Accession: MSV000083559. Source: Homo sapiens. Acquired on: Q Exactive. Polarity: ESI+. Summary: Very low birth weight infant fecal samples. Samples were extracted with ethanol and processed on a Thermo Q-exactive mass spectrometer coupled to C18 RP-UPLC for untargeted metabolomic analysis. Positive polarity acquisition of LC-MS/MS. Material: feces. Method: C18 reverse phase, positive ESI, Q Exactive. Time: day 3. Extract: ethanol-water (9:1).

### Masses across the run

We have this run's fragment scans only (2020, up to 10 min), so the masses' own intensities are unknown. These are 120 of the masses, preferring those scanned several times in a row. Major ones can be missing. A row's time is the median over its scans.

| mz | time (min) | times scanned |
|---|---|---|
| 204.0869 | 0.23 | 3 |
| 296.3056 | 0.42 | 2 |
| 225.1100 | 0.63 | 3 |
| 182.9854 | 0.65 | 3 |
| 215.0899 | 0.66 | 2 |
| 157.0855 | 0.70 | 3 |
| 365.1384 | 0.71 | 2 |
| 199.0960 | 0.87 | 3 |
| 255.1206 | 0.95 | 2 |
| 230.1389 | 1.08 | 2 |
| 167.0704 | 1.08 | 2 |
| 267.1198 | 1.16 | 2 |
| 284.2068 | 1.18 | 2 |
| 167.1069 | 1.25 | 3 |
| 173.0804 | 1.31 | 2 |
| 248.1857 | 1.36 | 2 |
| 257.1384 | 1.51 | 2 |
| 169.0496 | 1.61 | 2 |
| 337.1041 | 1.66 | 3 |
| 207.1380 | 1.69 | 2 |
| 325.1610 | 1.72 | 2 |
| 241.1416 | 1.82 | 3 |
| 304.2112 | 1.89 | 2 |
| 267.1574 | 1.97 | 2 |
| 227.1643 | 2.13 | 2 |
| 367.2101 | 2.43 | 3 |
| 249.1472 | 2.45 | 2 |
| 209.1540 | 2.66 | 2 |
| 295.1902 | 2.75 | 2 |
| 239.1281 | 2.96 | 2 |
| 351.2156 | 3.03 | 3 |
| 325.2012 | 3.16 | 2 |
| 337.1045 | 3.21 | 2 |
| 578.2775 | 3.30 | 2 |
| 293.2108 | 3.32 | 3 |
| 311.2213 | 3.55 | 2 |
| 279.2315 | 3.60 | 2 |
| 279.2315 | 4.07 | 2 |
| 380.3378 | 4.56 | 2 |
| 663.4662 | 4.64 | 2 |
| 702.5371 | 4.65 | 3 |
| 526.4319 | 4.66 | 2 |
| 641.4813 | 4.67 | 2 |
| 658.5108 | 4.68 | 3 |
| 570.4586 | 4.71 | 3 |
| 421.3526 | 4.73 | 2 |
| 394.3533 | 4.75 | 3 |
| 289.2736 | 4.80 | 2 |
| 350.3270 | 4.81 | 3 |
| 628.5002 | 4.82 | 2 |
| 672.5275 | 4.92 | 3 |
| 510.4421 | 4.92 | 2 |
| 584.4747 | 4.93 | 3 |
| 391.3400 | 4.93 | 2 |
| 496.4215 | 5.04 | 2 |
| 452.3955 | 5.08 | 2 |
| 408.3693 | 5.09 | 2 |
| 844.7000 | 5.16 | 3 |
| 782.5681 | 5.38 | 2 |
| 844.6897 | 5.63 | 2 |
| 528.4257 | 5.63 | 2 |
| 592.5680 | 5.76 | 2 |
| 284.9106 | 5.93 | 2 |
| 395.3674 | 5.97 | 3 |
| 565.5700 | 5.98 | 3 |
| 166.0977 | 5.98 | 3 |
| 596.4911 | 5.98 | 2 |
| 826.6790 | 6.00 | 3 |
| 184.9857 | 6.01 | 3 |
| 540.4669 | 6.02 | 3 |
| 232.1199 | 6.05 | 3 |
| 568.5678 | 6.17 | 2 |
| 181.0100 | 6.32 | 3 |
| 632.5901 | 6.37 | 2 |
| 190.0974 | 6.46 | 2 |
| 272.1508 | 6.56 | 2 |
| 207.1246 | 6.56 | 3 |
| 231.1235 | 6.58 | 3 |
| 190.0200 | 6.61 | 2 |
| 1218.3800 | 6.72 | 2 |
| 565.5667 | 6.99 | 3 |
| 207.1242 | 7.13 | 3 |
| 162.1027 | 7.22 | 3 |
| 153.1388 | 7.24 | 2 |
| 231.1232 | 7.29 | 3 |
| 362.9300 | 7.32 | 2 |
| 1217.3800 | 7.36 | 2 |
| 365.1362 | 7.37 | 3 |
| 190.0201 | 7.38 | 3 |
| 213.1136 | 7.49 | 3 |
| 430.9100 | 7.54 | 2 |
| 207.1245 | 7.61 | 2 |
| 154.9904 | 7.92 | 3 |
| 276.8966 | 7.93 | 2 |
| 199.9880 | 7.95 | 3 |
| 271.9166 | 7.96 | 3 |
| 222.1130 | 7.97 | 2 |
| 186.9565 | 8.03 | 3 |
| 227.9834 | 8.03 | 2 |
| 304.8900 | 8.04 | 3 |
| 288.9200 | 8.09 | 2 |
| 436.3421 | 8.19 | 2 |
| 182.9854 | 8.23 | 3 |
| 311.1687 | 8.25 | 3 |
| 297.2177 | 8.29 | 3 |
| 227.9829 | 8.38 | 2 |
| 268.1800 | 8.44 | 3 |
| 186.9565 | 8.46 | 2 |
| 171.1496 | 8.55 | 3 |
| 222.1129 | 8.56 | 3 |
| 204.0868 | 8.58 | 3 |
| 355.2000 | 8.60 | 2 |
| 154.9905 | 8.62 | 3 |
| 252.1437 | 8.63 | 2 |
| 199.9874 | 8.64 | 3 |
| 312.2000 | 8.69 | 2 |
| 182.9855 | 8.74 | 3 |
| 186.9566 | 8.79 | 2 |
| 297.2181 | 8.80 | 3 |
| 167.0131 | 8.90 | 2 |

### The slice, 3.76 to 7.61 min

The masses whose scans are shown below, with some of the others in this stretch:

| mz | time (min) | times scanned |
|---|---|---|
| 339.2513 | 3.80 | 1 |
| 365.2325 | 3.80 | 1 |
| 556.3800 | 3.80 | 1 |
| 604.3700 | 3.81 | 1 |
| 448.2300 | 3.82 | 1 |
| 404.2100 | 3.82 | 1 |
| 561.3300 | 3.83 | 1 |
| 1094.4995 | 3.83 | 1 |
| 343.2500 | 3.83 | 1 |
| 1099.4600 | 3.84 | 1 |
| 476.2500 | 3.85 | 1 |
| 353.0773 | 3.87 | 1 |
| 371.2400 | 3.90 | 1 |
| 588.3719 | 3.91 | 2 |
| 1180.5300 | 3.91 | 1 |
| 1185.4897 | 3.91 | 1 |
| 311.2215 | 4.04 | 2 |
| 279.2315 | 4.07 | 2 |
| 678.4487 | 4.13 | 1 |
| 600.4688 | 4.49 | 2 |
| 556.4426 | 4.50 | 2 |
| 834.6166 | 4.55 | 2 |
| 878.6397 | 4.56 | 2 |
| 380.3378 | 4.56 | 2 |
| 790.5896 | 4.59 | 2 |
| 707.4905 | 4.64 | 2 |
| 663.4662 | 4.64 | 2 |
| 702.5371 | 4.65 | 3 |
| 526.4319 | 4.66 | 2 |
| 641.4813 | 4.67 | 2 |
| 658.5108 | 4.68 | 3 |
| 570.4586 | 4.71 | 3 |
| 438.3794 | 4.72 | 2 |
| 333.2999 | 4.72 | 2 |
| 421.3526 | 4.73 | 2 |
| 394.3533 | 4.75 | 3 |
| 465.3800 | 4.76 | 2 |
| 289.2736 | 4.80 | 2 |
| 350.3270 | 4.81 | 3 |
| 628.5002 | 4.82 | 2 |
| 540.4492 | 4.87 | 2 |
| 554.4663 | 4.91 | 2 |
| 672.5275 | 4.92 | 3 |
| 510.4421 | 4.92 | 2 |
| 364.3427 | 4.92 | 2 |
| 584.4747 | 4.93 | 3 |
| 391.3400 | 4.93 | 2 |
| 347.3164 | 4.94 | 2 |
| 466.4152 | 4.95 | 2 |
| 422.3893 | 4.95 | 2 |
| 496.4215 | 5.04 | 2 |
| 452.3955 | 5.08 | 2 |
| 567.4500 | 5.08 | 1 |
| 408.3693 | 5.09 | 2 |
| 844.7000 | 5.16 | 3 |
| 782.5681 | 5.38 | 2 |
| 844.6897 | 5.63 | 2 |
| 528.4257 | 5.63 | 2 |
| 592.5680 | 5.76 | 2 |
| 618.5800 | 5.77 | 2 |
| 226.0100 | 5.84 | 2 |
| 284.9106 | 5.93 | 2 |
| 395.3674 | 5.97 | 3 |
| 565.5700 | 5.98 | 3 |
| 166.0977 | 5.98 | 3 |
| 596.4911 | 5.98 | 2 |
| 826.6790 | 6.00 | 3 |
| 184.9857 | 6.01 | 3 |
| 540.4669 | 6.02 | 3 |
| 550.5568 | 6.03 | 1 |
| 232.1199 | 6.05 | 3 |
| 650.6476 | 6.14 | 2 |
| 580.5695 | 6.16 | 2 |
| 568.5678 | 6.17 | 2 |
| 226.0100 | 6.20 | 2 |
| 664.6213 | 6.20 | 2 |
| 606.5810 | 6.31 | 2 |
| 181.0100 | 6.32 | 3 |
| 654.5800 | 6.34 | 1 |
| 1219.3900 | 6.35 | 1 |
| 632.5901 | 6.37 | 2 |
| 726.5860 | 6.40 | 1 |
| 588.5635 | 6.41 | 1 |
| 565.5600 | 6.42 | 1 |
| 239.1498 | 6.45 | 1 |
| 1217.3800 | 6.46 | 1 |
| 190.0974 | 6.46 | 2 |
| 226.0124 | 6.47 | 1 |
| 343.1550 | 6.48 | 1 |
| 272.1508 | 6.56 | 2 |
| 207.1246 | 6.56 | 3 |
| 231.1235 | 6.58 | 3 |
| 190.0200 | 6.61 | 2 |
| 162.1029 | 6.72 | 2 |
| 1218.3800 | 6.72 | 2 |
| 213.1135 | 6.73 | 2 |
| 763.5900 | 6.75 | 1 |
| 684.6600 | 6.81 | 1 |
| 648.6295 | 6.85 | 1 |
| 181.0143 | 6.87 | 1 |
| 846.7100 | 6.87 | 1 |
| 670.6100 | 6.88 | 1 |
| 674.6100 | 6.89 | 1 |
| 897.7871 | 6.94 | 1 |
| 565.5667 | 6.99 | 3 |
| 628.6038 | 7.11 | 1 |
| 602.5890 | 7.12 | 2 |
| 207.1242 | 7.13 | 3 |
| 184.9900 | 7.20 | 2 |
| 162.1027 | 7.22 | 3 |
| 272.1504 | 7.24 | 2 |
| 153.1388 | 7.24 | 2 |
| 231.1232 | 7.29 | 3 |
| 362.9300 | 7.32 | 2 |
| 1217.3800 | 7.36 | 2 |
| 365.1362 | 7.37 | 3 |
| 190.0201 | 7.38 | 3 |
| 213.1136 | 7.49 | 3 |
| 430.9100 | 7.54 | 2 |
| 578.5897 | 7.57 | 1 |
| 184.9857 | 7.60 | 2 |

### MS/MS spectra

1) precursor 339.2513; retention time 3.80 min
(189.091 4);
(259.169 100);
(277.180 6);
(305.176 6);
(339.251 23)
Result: C20H35O4+; most likely C20H34O4 as [M+H]+. No structure assigned. A better scan would help confirm this. Estimated probability 0.78.
Fragment ions: 259.169 = C17H23O2+; 277.180 = C17H25O3+; 339.251 = precursor

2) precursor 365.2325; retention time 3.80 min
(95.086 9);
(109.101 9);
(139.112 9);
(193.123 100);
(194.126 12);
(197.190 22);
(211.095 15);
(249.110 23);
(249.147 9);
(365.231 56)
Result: By mass alone: 109.101 C8H13+, 95.086 C7H11+. Formula candidates: C21H33O5+, score 0.16.

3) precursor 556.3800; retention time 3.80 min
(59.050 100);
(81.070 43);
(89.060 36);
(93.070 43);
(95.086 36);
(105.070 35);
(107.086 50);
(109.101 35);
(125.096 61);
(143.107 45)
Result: By mass alone: 109.101 C8H13+, 107.086 C8H11+, 105.070 C8H9+, 95.086 C7H11+, 93.070 C7H9+, 89.060 C4H9O2+, 81.070 C6H9+, 59.050 C3H7O+. Commonly read as 89.060 (polyethylene glycol unit), though other structures fit.

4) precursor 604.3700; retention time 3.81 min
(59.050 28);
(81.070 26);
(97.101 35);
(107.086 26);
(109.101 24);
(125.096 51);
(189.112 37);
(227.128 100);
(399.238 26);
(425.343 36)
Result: Best ion formula, uncertain: C30H54NO11+.
Fragment ions: 59.050 = C3H7O+; 81.070 = C6H9+; 97.101 = C7H13+; 107.086 = C8H11+; 109.101 = C8H13+; 125.096 = C8H13O+; 189.112 = C9H17O4+; 227.128 = C12H19O4+; 399.238 = C21H35O7+; 425.343 = C29H45O2+

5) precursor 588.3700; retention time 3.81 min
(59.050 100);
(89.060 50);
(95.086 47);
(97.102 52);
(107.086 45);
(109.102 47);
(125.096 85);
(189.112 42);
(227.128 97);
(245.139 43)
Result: C30H54NO10+; most likely C30H50O10 as [M+NH4]+. No structure assigned. Estimated probability 0.85.
Fragment ions: 59.050 = C3H7O+; 89.060 = C4H9O2+; 95.086 = C7H11+; 97.102 = C7H13+; 107.086 = C8H11+; 109.102 = C8H13+; 125.096 = C8H13O+; 189.112 = C9H17O4+; 227.128 = C12H19O4+; 245.139 = C12H21O5+

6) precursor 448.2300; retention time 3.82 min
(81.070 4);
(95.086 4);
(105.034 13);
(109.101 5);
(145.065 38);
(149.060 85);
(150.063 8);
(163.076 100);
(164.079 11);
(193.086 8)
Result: C24H34NO7+; most likely C24H30O7 as [M+NH4]+. No structure assigned. Estimated probability 0.73.
Fragment ions: 81.070 = C6H9+; 95.086 = C7H11+; 105.034 = C7H5O+; 109.101 = C8H13+; 145.065 = C10H9O+; 149.060 = C9H9O2+; 163.076 = C10H11O2+; 193.086 = C11H13O3+

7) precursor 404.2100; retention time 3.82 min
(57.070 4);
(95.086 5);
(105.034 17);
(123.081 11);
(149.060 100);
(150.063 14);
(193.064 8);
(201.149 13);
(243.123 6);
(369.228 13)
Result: C22H30NO6+; most likely C22H26O6 as [M+NH4]+. No structure assigned. Estimated probability 0.93.
Fragment ions: 57.070 = C4H9+; 95.086 = C7H11+; 105.034 = C7H5O+; 123.081 = C8H11O+; 149.060 = C9H9O2+; 193.064 = C14H9O+; 201.149 = C11H21O3+; 243.123 = C12H19O5+

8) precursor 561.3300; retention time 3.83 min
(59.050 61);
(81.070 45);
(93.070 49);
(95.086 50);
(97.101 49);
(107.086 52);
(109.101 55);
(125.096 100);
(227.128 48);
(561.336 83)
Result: By mass alone: 109.101 C8H13+, 107.086 C8H11+, 97.101 C7H13+, 95.086 C7H11+, 93.070 C7H9+, 81.070 C6H9+, 59.050 C3H7O+. Formula candidates: C28H49O11+, score 0.16. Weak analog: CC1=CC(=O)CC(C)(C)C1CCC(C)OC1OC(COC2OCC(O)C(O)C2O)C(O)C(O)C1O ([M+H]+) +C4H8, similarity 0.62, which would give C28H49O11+.

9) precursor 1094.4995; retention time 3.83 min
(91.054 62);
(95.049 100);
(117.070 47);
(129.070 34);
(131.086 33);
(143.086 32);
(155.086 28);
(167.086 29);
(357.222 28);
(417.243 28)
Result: By mass alone: 155.086 C12H11+, 143.086 C11H11+, 131.086 C10H11+, 129.070 C10H9+, 117.070 C9H9+, 91.054 C7H7+. Commonly read as 91.054 (benzyl or tropylium), though other structures fit.

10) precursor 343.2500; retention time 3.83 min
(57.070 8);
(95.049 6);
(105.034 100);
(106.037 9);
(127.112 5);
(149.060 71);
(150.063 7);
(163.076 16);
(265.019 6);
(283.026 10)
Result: Best ion formula, uncertain: C19H35O5+. A better scan would help confirm this. Estimated probability 0.72.
Fragment ions: 57.070 = C4H9+; 95.049 = C6H7O+; 105.034 = C7H5O+; 127.112 = C8H15O+; 149.060 = C9H9O2+; 163.076 = C10H11O2+

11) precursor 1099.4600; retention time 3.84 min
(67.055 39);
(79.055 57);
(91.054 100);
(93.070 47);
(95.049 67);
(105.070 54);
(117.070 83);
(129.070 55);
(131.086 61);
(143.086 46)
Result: By mass alone: 143.086 C11H11+, 131.086 C10H11+, 129.070 C10H9+, 117.070 C9H9+, 105.070 C8H9+, 93.070 C7H9+, 91.054 C7H7+, 79.055 C6H7+, 67.055 C5H7+. Commonly read as 91.054 (benzyl or tropylium), though other structures fit.

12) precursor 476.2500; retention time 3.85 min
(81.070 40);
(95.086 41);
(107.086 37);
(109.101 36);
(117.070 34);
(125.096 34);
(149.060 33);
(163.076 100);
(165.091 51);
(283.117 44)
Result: Best ion formula, uncertain: C22H38NO10+. This spectrum alone may not be enough to confirm it. Estimated probability 0.71.
Fragment ions: 81.070 = C6H9+; 95.086 = C7H11+; 107.086 = C8H11+; 109.101 = C8H13+; 117.070 = C9H9+; 125.096 = C8H13O+; 149.060 = C9H9O2+; 163.076 = C10H11O2+; 165.091 = C10H13O2+; 283.117 = C14H19O6+

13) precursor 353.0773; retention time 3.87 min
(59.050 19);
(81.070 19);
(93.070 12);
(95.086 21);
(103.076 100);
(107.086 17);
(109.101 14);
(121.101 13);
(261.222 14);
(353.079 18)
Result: By mass alone: 121.101 C9H13+, 109.101 C8H13+, 107.086 C8H11+, 95.086 C7H11+, 93.070 C7H9+, 81.070 C6H9+, 59.050 C3H7O+. Formula candidates: C18H13N2O6+, score 0.49; C17H18ClO6+, score 0.08. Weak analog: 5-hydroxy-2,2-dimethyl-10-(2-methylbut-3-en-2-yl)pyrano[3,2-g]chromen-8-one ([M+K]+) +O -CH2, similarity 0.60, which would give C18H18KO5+.

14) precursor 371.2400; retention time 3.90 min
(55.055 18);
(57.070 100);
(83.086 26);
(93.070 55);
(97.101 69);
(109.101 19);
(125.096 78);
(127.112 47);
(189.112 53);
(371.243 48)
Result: Best ion formula, uncertain: C20H35O6+. Estimated probability 0.88.
Fragment ions: 55.055 = C4H7+; 57.070 = C4H9+; 83.086 = C6H11+; 93.070 = C7H9+; 97.101 = C7H13+; 109.101 = C8H13+; 125.096 = C8H13O+; 127.112 = C8H15O+; 189.112 = C9H17O4+; 371.243 = precursor

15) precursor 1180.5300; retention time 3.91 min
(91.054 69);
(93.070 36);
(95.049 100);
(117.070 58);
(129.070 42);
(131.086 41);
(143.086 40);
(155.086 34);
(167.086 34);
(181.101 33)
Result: By mass alone: 155.086 C12H11+, 143.086 C11H11+, 131.086 C10H11+, 129.070 C10H9+, 117.070 C9H9+, 93.070 C7H9+, 91.054 C7H7+. Commonly read as 91.054 (benzyl or tropylium), though other structures fit.

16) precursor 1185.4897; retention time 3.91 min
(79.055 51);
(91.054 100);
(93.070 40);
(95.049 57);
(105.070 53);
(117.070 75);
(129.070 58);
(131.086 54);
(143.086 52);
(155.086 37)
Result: By mass alone: 155.086 C12H11+, 143.086 C11H11+, 131.086 C10H11+, 129.070 C10H9+, 117.070 C9H9+, 105.070 C8H9+, 93.070 C7H9+, 91.054 C7H7+, 79.055 C6H7+. Commonly read as 91.054 (benzyl or tropylium), though other structures fit.

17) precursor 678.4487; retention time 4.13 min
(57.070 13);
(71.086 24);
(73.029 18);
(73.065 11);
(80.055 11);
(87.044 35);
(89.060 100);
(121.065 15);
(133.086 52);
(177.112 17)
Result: By mass alone: 89.060 C4H9O2+, 87.044 C4H7O2+, 73.065 C4H9O+, 73.029 C3H5O2+, 71.086 C5H11+, 57.070 C4H9+. Commonly read as 89.060 (polyethylene glycol unit), though other structures fit.

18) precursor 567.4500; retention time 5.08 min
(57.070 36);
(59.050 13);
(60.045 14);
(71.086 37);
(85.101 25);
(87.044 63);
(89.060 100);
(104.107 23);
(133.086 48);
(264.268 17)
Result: C30H63O9+; most likely C30H62O9 as [M+H]+. No structure assigned. Estimated probability 0.93. Likely class: Organooxygen compounds.
Fragment ions: 57.070 = C4H9+; 59.050 = C3H7O+; 71.086 = C5H11+; 85.101 = C6H13+; 87.044 = C4H7O2+; 89.060 = C4H9O2+; 133.086 = C6H13O3+
Chance of each structure for C30H62O9 [M+H]+: CCCCCCCCCCCCCCOCCOCCOCCOCCOCCOCCOCCOCCO (51%); none of these (49%)

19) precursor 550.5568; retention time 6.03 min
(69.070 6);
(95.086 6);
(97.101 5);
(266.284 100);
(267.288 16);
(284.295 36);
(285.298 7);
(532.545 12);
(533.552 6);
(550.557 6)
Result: Ion formula C36H72NO2+; adduct and structure open. Estimated probability 1.00.
Fragment ions: 69.070 = C5H9+; 95.086 = C7H11+; 97.101 = C7H13+; 266.284 = C18H36N+; 284.295 = C18H38NO+; 532.545 = C36H70NO+ loss of H2O; 550.557 = precursor

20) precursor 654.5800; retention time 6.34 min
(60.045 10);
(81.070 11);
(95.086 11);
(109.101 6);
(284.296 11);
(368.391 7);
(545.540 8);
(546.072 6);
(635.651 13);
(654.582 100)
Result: Best ion formula, uncertain: C36H78NO8+. The selected precursor is its M+2 isotope peak. Estimated probability 0.54.

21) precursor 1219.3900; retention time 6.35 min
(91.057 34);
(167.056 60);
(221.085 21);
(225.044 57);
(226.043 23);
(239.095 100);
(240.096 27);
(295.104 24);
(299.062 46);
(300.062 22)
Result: Likely siloxane background ion. Estimated probability 0.95.

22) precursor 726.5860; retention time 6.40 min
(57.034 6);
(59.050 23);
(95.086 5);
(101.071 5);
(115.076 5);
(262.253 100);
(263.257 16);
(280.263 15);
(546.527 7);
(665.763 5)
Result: Likely the lipid HexCer 36:2;O2 (C42H79NO8, [M+H]+). Estimated probability 0.74.
Fragment ions: 57.034 = C3H5O+; 59.050 = C3H7O+; 95.086 = C7H11+; 115.076 = C6H11O2+; 262.253 = C18H32N+; 280.263 = C18H34NO+; 546.527 = C36H68NO2+

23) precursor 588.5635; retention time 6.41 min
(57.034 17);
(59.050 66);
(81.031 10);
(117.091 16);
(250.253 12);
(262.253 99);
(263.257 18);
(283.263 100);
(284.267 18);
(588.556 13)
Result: By mass alone: 59.050 C3H7O+, 57.034 C3H5O+.

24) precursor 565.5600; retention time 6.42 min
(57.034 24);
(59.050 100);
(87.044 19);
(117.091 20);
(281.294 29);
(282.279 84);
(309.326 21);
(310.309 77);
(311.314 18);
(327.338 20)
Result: By mass alone: 87.044 C4H7O2+, 59.050 C3H7O+, 57.034 C3H5O+.

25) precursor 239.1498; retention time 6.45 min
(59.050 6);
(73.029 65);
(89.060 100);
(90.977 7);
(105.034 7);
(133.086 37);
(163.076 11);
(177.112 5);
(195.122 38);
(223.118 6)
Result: Likely pentaethylene glycol, OCCOCCOCCOCCOCCO (C10H22O6, [M+H]+). Estimated probability 0.87. Likely class: Organooxygen compounds.
Fragment ions: 59.050 = C3H7O+; 73.029 = C3H5O2+; 89.060 = C4H9O2+; 105.034 = C7H5O+; 133.086 = C6H13O3+; 177.112 = C8H17O4+ loss of C2H6O2; 195.122 = C8H19O5+ loss of C2H4O; 223.118 = C9H19O6+ loss of CH4
Chance of each structure for C10H22O6 [M+H]+: pentaethylene glycol, OCCOCCOCCOCCOCCO (87%); none of these (13%)

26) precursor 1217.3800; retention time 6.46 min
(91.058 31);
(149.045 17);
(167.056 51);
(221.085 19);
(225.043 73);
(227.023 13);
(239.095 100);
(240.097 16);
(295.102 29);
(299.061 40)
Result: Likely siloxane background ion. Estimated probability 0.95.

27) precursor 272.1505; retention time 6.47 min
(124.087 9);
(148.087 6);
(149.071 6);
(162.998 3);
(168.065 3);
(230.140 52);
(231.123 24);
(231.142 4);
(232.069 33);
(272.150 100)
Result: Best ion formula, uncertain: C14H18N5O+. Another ion of the same compound would help confirm this. Estimated probability 0.76.
Fragment ions: 124.087 = C6H10N3+; 148.087 = C8H10N3+; 149.071 = C8H9N2O+; 230.140 = C12H16N5+ loss of C2H2O; 231.123 = C12H15N4O+ loss of C2H3N; 272.150 = precursor

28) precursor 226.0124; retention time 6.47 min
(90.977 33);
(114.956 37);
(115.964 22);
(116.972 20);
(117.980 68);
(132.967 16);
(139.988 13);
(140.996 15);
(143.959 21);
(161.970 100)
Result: Likely inorganic or metal-containing ion. Estimated probability 0.80.

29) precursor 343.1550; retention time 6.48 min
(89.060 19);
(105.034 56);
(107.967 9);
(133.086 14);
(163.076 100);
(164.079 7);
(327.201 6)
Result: [M+H]+ of C20H22O5; best candidate, uncertain: Di(propylene glycol) dibenzoate, CC(COCC(C)OC(=O)c1ccccc1)OC(=O)c1ccccc1. Estimated probability 0.59. Likely class: Benzene and substituted derivatives.
Fragment ions: 105.034 = C7H5O+; 163.076 = C10H11O2+
Chance of each structure for C20H22O5 [M+H]+: Di(propylene glycol) dibenzoate, CC(COCC(C)OC(=O)c1ccccc1)OC(=O)c1ccccc1 (59%); 2-(2-benzoyloxypropoxy)propyl benzoate, CC(COC(=O)c1ccccc1)OCC(C)OC(=O)c1ccccc1 (11%); 3-(3-benzoyloxypropoxy)propyl benzoate, O=C(OCCCOCCCOC(=O)c1ccccc1)c1ccccc1 (10%); 2-(1-benzoyloxypropan-2-yloxy)propyl benzoate, CC(COC(=O)c1ccccc1)OC(C)COC(=O)c1ccccc1 (9%); none of these (11%)

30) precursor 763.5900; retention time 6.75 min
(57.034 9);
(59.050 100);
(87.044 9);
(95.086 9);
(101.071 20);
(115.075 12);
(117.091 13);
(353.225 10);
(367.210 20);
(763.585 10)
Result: By mass alone: 101.071 C4H9N2O+, 95.086 C7H11+, 87.044 C4H7O2+, 59.050 C3H7O+, 57.034 C3H5O+.

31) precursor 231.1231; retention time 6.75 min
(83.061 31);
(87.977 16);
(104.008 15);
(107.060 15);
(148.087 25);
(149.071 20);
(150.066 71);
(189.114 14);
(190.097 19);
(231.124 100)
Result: C12H15N4O+; most likely C12H14N4O as [M+H]+. No structure assigned. A better scan would help confirm this. Estimated probability 0.77.
Fragment ions: 83.061 = C4H7N2+; 107.060 = C6H7N2+; 148.087 = C8H10N3+ loss of C4H5NO; 149.071 = C8H9N2O+ loss of C4H6N2; 150.066 = C7H8N3O+ loss of C5H7N; 189.114 = C10H13N4+ loss of C2H2O; 190.097 = C10H12N3O+ loss of C2H3N; 231.124 = precursor

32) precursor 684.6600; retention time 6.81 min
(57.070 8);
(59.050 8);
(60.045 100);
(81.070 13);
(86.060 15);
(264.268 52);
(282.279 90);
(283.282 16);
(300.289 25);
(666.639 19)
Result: By mass alone: 86.060 C4H8NO+, 81.070 C6H9+, 60.045 C2H6NO+, 59.050 C3H7O+, 57.070 C4H9+.

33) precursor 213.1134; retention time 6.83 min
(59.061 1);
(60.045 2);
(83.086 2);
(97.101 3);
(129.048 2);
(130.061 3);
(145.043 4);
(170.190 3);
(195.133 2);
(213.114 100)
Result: Best ion formula, uncertain: C12H13N4+. Another ion of the same compound would help confirm this.

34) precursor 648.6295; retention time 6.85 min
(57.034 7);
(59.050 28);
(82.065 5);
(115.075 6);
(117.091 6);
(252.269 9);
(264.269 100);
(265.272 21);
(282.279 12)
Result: [M+H]+ of Cer 18:1;O2/24:1, C42H81NO3 (rule-based lipid annotation).
Fragment ions: 57.034 = C3H5O+; 59.050 = C3H7O+; 82.065 = C5H8N+; 115.075 = C6H11O2+; 117.091 = C6H13O2+; 252.269 = C17H34N+; 264.269 = C18H34N+; 282.279 = C18H36NO+

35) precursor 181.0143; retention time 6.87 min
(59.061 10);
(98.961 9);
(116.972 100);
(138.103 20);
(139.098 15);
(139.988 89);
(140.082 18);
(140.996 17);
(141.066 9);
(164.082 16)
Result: Likely nickel adduct ion: NiC6H9N3+. Estimated probability 0.54.

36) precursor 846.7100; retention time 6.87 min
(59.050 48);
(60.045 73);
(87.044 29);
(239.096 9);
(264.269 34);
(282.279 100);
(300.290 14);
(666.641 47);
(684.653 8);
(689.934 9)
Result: By mass alone: 87.044 C4H7O2+, 60.045 C2H6NO+, 59.050 C3H7O+.

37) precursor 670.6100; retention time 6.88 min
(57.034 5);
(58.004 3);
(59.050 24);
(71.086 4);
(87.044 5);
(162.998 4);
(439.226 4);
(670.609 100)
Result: Comes out with scan 34, and the two masses fit one molecule, C42H81NO3, as [M+H]+ there and [M+Na]+ here. Likely the lipid Cer 42:2;O2 (C42H81NO3, [M+Na]+). Another ion of the same compound would help confirm this. Estimated probability 0.84.
Fragment ions: 57.034 = C3H5O+; 59.050 = C3H7O+; 71.086 = C5H11+; 87.044 = C4H7O2+; 670.609 = precursor

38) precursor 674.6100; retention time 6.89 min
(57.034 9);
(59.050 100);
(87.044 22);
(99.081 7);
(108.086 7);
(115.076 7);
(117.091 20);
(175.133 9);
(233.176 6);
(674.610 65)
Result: A weak lead: Cer 41:1;O3, C41H81NO4, [M+Na]+. Another ion of the same compound would help confirm this. Estimated probability 0.65.
Fragment ions: 57.034 = C3H5O+; 59.050 = C3H7O+; 87.044 = C4H7O2+; 99.081 = C6H11O+; 115.076 = C6H11O2+; 117.091 = C6H13O2+; 175.133 = C9H19O3+; 233.176 = C12H25O4+; 674.610 = precursor

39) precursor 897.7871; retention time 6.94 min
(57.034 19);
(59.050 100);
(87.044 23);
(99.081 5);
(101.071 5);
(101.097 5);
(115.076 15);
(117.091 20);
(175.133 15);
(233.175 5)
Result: By mass alone: 101.097 C6H13O+, 101.071 C4H9N2O+, 87.044 C4H7O2+, 59.050 C3H7O+, 57.034 C3H5O+.

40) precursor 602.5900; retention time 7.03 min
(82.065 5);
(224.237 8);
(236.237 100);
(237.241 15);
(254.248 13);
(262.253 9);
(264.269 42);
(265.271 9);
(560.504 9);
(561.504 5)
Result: ceramide; Cer 40:2;O2; C40H77NO3; [M+H-H2O]+.
Fragment ions: 82.065 = C5H8N+; 224.237 = C15H30N+; 236.237 = C16H30N+; 254.248 = C16H32NO+; 262.253 = C18H32N+; 264.269 = C18H34N+

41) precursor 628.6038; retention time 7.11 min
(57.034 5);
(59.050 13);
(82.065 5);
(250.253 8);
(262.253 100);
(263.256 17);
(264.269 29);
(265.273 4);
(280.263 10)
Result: Ion formula C42H78NO2+; adduct and structure open. Estimated probability 0.98.
Fragment ions: 57.034 = C3H5O+; 59.050 = C3H7O+; 82.065 = C5H8N+; 250.253 = C17H32N+; 262.253 = C18H32N+; 264.269 = C18H34N+; 280.263 = C18H34NO+

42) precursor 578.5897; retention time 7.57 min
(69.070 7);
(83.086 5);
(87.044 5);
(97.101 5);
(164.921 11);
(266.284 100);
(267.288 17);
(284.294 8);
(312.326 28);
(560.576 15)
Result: Ion formula C38H76NO2+; adduct and structure open. Estimated probability 1.00.
Fragment ions: 69.070 = C5H9+; 83.086 = C6H11+; 87.044 = C4H7O2+; 97.101 = C7H13+; 266.284 = C18H36N+; 284.294 = C18H38NO+; 312.326 = C20H42NO+; 560.576 = C38H74NO+ loss of H2O
Chance of each structure for C38H75NO2 [M+H]+: N-[(E,2S,3R)-3-hydroxyoctadec-4-en-2-yl]icosanamide, CCCCCCCCCCCCCC=CC(O)C(C)NC(=O)CCCCCCCCCCCCCCCCCCC (22%); none of these (78%)

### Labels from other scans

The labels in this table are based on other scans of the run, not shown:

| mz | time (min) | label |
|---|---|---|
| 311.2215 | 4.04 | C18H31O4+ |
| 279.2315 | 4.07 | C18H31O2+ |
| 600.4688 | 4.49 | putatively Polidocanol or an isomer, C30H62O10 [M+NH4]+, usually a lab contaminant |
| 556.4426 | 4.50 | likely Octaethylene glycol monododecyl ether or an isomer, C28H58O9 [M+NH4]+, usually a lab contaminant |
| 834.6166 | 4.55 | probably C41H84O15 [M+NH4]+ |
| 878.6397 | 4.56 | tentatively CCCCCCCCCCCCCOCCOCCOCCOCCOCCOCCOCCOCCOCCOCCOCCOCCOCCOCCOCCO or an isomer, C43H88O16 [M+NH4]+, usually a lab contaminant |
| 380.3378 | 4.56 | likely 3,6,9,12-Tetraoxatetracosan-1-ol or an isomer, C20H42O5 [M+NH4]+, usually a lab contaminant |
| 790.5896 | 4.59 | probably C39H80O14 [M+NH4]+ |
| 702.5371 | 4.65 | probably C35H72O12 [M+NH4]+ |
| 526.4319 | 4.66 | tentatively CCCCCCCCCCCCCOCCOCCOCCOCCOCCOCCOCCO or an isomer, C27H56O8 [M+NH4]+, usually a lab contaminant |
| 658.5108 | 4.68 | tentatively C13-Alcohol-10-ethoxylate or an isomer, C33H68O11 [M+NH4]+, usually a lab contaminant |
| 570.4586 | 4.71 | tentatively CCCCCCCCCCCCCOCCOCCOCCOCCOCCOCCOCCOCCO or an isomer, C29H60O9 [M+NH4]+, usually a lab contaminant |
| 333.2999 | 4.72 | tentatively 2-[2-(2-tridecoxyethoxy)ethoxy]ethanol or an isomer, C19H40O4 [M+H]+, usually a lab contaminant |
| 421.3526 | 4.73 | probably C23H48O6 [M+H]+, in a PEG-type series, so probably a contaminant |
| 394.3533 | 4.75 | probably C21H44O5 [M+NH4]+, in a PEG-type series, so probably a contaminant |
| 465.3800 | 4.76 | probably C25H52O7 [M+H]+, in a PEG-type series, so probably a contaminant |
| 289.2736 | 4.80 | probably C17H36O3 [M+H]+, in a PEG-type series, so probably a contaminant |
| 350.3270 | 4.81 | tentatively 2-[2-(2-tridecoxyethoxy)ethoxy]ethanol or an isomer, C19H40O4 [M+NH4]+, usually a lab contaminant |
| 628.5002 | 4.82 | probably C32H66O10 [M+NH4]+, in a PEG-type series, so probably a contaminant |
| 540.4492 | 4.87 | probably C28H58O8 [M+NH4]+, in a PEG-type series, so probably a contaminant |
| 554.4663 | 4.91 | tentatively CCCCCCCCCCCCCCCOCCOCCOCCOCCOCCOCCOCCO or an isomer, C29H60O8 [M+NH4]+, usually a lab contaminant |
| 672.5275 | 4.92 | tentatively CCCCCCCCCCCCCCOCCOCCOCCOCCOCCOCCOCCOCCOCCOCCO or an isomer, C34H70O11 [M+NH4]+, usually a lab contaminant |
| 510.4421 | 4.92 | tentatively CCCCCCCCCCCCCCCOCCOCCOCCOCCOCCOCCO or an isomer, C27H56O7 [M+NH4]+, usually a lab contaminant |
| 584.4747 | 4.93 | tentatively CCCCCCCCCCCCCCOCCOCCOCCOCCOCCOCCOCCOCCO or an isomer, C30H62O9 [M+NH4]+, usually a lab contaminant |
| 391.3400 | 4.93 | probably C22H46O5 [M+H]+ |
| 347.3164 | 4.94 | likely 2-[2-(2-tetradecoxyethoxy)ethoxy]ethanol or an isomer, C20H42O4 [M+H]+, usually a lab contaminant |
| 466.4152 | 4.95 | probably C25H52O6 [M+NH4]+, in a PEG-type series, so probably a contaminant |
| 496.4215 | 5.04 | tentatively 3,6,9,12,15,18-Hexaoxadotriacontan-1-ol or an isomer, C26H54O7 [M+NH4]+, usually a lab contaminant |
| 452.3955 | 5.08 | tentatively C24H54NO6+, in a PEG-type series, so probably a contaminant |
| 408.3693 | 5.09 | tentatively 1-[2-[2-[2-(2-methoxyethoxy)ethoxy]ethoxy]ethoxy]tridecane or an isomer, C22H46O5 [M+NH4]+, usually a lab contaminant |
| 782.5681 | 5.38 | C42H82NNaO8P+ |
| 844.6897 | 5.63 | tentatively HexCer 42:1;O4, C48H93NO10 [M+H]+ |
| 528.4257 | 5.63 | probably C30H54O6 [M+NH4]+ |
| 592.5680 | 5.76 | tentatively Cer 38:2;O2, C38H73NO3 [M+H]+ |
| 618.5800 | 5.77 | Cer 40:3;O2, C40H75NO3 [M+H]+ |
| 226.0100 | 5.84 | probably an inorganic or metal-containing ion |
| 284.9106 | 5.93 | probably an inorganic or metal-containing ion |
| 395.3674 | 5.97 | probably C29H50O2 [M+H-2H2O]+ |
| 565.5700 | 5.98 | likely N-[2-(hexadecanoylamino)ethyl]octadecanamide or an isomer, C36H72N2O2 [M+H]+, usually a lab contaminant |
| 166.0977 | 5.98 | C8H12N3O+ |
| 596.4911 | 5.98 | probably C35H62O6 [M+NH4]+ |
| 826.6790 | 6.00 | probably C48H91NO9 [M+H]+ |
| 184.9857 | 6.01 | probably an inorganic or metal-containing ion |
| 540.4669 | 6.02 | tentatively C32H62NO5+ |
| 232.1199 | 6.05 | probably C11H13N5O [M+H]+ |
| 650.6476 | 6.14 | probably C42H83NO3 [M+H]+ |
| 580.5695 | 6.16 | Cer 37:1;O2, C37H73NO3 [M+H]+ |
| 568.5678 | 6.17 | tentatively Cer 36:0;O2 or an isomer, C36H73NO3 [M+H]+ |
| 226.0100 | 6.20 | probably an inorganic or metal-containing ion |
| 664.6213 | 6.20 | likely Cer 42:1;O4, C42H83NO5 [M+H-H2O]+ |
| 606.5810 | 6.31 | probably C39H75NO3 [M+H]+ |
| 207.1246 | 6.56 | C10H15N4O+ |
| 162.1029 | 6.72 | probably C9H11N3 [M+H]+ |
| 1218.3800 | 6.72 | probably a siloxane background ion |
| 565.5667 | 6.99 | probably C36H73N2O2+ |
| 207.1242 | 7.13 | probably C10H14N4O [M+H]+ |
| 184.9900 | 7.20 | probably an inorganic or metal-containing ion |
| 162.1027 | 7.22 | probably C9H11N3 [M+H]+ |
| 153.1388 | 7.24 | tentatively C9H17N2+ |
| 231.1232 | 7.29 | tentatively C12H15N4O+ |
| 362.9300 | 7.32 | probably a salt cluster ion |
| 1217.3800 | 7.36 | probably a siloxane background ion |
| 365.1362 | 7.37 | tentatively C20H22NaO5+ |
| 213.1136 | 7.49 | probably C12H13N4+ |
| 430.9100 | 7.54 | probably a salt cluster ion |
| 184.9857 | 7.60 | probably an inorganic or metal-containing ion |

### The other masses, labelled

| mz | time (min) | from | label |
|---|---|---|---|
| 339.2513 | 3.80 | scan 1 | probably C20H34O4 [M+H]+ |
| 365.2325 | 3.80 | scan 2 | unassigned |
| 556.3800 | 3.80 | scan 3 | unassigned |
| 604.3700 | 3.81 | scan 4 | tentatively C30H54NO11+ |
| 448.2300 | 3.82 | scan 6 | probably C24H30O7 [M+NH4]+ |
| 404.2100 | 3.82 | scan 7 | probably C22H26O6 [M+NH4]+ |
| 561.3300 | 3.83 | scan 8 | unassigned |
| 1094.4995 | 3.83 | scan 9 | unassigned |
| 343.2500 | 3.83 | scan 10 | tentatively C19H35O5+ |
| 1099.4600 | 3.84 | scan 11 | unassigned |
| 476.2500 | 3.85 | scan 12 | tentatively C22H38NO10+ |
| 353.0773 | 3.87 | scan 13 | unassigned |
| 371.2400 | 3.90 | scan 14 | tentatively C20H35O6+ |
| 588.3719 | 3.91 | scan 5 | probably C30H50O10 [M+NH4]+ |
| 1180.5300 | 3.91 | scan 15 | unassigned |
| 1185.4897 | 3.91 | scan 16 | unassigned |
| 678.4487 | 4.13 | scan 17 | unassigned |
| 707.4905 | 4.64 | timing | probably [M+Na]+ of the molecule that gives 702.5371 (C35H72O12) |
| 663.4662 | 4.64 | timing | probably [M+Na]+ of the molecule that gives 658.5108 (tentatively C13-Alcohol-10-ethoxylate or an isomer), usually a lab contaminant |
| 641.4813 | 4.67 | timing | probably [M+H]+ of the molecule that gives 658.5108 (tentatively C13-Alcohol-10-ethoxylate or an isomer), usually a lab contaminant |
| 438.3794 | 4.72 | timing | probably [M+NH4]+ of the molecule that gives 421.3526 (C23H48O6), in a PEG-type series, so probably a contaminant |
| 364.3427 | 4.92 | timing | probably [M+NH4]+ of the molecule that gives 347.3164 (likely 2-[2-(2-tetradecoxyethoxy)ethoxy]ethanol or an isomer), usually a lab contaminant |
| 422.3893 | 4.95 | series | probably a PEG-type polymer or detergent, one of a series 44.026 Da apart in neutral mass |
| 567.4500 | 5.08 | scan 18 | probably C30H62O9 [M+H]+ |
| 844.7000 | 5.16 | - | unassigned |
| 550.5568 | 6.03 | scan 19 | C36H72NO2+ |
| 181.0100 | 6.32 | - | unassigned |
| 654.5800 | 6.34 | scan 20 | perhaps an isotope peak of C36H78NO8+ |
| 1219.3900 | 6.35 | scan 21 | probably a siloxane background ion |
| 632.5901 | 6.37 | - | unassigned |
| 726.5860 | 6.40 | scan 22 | likely HexCer 36:2;O2, C42H79NO8 [M+H]+ |
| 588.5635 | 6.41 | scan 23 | unassigned |
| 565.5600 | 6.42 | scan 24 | unassigned |
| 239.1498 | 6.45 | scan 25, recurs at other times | likely pentaethylene glycol, C10H22O6 [M+H]+, usually a lab contaminant (perhaps background, or a peak's tail) |
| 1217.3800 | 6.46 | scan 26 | probably a siloxane background ion |
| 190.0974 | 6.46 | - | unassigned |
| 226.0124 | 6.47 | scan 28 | probably an inorganic or metal-containing ion |
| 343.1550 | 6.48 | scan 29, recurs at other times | tentatively Di(propylene glycol) dibenzoate, C20H22O5 [M+H]+, usually a lab contaminant (perhaps background, or a peak's tail) |
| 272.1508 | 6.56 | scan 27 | tentatively C14H18N5O+ |
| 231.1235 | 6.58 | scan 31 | probably C12H14N4O [M+H]+ |
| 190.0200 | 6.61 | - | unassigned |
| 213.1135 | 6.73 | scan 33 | tentatively C12H13N4+ |
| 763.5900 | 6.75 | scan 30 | unassigned |
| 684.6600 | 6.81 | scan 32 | unassigned |
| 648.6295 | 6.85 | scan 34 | Cer 18:1;O2/24:1, C42H81NO3 [M+H]+ |
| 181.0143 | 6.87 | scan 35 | probably a nickel adduct ion |
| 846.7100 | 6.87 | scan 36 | unassigned |
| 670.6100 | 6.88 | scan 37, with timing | probably [M+Na]+ of the molecule that gives 648.6295 (Cer 18:1;O2/24:1) |
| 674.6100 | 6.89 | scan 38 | tentatively Cer 41:1;O3, C41H81NO4 [M+Na]+ |
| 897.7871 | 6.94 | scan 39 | unassigned |
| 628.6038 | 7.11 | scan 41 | C42H78NO2+ |
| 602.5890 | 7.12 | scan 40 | Cer 40:2;O2, C40H77NO3 [M+H-H2O]+ |
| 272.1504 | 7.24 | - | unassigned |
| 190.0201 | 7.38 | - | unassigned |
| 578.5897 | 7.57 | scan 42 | C38H76NO2+ |

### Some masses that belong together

- At 4.65 min, 2 masses probably come from one molecule, C35H72O12: 702.5371 [M+NH4]+ and 707.4905 [M+Na]+.
- At 4.68 min, 3 masses probably come from one molecule, tentatively C13-Alcohol-10-ethoxylate or an isomer (C33H68O11), usually a lab contaminant: 658.5108 [M+NH4]+, 641.4813 [M+H]+ and 663.4662 [M+Na]+.
- At 4.73 min, 2 masses probably come from one molecule, C23H48O6, in a PEG-type series, so probably a contaminant: 421.3526 [M+H]+ and 438.3794 [M+NH4]+.
- At 4.94 min, 2 masses probably come from one molecule, likely 2-[2-(2-tetradecoxyethoxy)ethoxy]ethanol or an isomer (C20H42O4), usually a lab contaminant: 347.3164 [M+H]+ and 364.3427 [M+NH4]+.
- At 6.85 min, 2 masses probably come from one molecule, Cer 18:1;O2/24:1 (C42H81NO3): 648.6295 [M+H]+ and 670.6100 [M+Na]+.